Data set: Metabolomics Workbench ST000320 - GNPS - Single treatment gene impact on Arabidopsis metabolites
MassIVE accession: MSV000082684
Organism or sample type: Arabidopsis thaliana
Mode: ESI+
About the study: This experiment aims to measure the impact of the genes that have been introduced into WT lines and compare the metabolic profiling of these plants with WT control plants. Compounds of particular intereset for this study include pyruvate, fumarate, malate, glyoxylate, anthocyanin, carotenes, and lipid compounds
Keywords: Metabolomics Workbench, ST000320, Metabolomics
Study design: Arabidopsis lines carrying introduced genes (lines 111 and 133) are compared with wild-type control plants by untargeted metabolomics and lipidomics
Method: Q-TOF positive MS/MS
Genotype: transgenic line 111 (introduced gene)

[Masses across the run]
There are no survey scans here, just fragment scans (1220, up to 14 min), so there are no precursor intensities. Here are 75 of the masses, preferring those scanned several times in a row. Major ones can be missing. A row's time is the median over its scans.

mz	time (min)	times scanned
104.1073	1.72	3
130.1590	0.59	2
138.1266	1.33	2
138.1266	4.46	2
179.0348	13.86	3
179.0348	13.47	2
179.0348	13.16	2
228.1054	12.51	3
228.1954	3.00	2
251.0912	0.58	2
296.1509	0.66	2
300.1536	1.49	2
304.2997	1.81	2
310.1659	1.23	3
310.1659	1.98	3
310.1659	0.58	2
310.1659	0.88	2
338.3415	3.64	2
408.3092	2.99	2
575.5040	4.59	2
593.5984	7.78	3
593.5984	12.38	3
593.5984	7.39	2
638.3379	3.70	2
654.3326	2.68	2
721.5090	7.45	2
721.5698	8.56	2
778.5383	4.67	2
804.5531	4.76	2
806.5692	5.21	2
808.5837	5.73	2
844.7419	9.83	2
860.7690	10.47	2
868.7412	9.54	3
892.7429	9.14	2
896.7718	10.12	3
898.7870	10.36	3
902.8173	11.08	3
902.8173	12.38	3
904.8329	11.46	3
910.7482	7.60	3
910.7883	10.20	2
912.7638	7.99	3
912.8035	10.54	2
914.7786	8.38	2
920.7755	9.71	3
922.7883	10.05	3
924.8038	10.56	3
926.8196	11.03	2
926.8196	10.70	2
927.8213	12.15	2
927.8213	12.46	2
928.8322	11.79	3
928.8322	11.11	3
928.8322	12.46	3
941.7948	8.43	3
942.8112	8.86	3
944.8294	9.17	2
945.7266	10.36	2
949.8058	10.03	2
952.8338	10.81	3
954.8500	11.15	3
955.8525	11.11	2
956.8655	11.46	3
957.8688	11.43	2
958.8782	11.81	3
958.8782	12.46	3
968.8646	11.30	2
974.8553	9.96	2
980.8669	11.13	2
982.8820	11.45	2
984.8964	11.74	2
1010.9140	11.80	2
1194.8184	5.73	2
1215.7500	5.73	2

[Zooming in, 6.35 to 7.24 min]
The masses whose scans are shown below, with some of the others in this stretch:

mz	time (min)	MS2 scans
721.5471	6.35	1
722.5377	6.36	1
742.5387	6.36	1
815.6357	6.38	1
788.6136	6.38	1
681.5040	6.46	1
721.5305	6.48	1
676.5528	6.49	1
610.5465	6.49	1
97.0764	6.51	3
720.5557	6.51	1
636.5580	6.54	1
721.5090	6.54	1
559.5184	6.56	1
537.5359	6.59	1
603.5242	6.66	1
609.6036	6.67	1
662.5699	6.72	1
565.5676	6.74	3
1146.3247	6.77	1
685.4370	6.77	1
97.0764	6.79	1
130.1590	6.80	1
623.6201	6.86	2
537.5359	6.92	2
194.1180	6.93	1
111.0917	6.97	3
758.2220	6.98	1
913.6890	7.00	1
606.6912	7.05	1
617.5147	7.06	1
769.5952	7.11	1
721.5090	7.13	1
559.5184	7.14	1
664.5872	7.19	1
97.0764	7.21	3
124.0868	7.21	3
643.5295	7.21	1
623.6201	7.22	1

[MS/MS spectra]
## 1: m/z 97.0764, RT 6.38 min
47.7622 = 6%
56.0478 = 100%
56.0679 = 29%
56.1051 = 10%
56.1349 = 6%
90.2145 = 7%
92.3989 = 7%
Ion formula C5H9N2+; adduct and structure open. This scan alone may not settle the call. Some main peaks are unassigned, so the spectrum may be mixed.

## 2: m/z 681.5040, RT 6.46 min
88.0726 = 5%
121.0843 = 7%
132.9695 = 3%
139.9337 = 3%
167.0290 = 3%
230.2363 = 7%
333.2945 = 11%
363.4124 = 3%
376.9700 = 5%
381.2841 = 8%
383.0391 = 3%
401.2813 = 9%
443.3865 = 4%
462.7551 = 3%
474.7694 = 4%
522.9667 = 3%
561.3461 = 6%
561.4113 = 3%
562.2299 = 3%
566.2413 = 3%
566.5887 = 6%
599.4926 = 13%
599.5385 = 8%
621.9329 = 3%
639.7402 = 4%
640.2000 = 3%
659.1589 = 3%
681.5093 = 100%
Best ion formula, uncertain: C41H70NaO6+. Another ion of the same compound would help confirm this.

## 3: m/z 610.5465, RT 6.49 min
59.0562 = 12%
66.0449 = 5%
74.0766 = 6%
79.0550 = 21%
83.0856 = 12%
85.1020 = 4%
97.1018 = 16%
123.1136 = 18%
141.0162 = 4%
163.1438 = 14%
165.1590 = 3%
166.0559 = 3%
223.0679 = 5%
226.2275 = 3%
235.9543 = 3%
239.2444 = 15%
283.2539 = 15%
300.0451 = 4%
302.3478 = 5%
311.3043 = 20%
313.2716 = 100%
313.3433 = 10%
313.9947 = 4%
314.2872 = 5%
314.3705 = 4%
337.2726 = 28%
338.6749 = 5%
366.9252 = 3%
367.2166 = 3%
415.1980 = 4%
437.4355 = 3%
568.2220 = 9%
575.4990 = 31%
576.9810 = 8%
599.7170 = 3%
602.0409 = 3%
By mass alone: 163.1438 C7H19N2O2+, 97.1018 C7H13+, 83.0856 C6H11+, 79.0550 C6H7+. No confident formula. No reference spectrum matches.

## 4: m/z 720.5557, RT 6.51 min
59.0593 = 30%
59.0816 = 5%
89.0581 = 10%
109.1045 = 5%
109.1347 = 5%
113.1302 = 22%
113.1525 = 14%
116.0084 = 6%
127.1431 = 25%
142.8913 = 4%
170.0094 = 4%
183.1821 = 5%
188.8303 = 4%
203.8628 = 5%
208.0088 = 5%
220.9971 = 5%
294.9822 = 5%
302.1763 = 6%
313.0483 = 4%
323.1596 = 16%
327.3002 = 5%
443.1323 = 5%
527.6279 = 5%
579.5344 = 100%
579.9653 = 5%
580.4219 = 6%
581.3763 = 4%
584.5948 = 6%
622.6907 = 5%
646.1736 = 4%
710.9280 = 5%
Fragments are those of a phosphatidylethanolamine. Mass fits PE 34:0, C39H78NO8P, as [M+H]+.
Peak assignments:
  170.0094 C6H4NO5+
  302.1763 C18H24NO3+
  579.5344 C37H71O4+
  584.5948 C37H78NO3+

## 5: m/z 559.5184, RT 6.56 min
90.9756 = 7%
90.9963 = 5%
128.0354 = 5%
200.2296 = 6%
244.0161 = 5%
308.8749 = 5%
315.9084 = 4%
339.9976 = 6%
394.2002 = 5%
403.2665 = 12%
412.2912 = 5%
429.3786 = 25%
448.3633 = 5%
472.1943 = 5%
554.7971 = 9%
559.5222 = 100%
Best ion formula, uncertain: C34H68N2NaO2+. Another ion of the same compound would help confirm this.

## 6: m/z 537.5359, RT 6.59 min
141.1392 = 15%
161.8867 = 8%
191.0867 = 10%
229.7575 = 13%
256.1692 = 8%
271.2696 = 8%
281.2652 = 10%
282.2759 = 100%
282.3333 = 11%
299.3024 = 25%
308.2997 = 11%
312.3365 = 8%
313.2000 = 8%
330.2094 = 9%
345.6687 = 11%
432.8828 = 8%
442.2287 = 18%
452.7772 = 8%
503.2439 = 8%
C34H69N2O2+; most likely C34H68N2O2 as [M+H]+. No structure assigned. Some main peaks are unassigned, so the spectrum may be mixed.

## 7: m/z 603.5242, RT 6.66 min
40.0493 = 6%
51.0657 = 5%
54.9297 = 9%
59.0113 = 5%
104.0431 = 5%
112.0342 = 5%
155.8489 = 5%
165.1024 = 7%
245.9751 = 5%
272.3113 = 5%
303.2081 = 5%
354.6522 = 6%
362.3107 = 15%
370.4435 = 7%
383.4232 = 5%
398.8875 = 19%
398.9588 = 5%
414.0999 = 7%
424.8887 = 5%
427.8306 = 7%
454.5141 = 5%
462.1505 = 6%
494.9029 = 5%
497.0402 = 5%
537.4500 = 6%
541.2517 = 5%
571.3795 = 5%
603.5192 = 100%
Ion formula C36H72KN2O2+; adduct and structure open. Another ion of the same compound would help confirm this.

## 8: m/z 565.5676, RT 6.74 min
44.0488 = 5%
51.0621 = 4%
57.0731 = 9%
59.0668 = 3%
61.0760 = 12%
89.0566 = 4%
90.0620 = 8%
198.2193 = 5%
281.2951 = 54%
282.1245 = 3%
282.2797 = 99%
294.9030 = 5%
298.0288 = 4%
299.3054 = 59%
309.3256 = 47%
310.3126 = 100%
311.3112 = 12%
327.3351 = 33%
C36H73N2O2+; most likely C36H72N2O2 as [M+H]+. No structure assigned. Estimated probability 0.97.
Chance of each structure for C36H72N2O2 [M+H]+:
  N-[2-(hexadecanoylamino)ethyl]octadecanamide, CCCCCCCCCCCCCCCCCC(=O)NCCNC(=O)CCCCCCCCCCCCCCC: 0.58
  not listed: 0.42
Peak assignments:
  44.0488 C2H6N+
  61.0760 C2H9N2+
  281.2951 C18H37N2+
  282.2797 C18H36NO+
  299.3054 C18H39N2O+
  309.3256 C20H41N2+
  310.3126 C20H40NO+

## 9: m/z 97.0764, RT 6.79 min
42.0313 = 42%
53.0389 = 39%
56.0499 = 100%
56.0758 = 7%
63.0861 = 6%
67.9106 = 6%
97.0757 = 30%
Best ion formula, uncertain: C5H9N2+. The call may need more than this one scan. Estimated probability 0.82.
Peak assignments:
  53.0389 C4H5+ (CH4N2 lost)
  56.0499 C3H6N+ (C2H3N lost)
  97.0757 C5H9N2+ (precursor)

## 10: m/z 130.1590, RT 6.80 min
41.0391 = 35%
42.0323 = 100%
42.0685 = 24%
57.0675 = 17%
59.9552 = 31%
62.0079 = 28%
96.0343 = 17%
Ion formula C8H20N+; adduct and structure open. Some main peaks are unassigned, so the spectrum may be mixed.

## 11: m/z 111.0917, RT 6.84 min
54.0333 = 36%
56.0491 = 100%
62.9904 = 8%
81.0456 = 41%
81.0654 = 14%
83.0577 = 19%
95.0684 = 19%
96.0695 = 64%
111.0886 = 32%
Ion formula C6H11N2+; adduct and structure open. Estimated probability 1.00.
Peak assignments:
  54.0333 C3H4N+ (C3H7N lost)
  56.0491 C3H6N+ (C3H5N lost)
  81.0456 C4H5N2+ (C2H6 lost)

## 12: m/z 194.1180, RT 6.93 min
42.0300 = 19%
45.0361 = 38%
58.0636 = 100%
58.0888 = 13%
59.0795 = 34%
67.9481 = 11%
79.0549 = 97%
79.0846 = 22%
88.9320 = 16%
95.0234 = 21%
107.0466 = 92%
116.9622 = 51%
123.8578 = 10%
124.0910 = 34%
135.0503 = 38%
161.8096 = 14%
Ion formula C11H16NO2+; adduct and structure open. Some main peaks are unassigned, so the spectrum may be mixed.

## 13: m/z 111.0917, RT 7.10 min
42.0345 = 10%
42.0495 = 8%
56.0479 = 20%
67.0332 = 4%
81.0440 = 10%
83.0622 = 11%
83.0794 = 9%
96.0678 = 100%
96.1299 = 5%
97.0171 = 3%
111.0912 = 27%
Ion formula C6H11N2+; adduct and structure open. Estimated probability 1.00.
Peak assignments:
  42.0345 C2H4N+ (C4H7N lost)
  81.0440 C4H5N2+ (C2H6 lost)
  111.0912 C6H11N2+ (precursor)

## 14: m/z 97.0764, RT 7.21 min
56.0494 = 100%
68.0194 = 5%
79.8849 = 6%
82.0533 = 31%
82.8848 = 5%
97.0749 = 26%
Ion formula C5H9N2+; adduct and structure open. Estimated probability 0.99.
Peak assignments:
  56.0494 C3H6N+ (C2H3N lost)

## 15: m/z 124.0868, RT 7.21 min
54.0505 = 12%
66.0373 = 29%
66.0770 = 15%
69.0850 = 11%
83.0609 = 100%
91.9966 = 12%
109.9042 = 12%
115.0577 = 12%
Ion formula C6H10N3+; adduct and structure open. Some main peaks are unassigned, so the spectrum may be mixed.

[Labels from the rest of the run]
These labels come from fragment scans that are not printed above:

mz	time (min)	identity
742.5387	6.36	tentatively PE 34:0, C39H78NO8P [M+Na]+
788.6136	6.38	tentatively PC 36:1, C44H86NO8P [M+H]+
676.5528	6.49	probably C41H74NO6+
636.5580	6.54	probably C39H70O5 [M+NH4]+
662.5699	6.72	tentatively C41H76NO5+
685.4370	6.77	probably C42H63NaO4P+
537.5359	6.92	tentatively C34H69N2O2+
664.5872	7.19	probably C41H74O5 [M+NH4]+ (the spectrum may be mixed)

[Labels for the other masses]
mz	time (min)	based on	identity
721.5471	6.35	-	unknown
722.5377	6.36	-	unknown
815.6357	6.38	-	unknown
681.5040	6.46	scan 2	tentatively C41H70NaO6+
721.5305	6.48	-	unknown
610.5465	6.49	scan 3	unknown
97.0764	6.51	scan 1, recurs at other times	probably C5H9N2+ (the spectrum may be mixed) (perhaps background, or a peak's tail)
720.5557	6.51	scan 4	PE 34:0, C39H78NO8P [M+H]+
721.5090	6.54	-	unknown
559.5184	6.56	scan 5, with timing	probably [M+Na]+ of the molecule that gives 537.5359 (C34H68N2O2)
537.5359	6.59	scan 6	probably C34H68N2O2 [M+H]+ (the spectrum may be mixed)
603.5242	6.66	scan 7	probably C36H72KN2O2+
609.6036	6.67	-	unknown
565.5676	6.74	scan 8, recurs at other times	probably C36H72N2O2 [M+H]+ (perhaps background, or a peak's tail)
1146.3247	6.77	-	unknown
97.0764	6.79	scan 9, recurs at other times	tentatively C5H9N2+ (perhaps background, or a peak's tail)
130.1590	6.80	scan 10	probably C8H20N+ (the spectrum may be mixed)
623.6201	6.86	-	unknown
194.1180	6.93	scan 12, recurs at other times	probably C11H16NO2+ (the spectrum may be mixed) (perhaps background, or a peak's tail)
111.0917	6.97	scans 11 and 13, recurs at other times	C6H11N2+ (perhaps background, or a peak's tail)
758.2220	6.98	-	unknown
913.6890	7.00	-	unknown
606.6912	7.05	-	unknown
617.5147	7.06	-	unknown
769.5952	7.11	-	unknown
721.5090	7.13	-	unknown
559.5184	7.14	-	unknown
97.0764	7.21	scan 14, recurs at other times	C5H9N2+ (perhaps background, or a peak's tail)
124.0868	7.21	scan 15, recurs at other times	probably C6H10N3+ (the spectrum may be mixed) (perhaps background, or a peak's tail)
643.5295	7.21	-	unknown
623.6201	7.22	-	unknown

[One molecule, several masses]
- At 6.59 min, 2 masses probably come from one molecule, C34H68N2O2: 537.5359 [M+H]+ and 559.5184 [M+Na]+.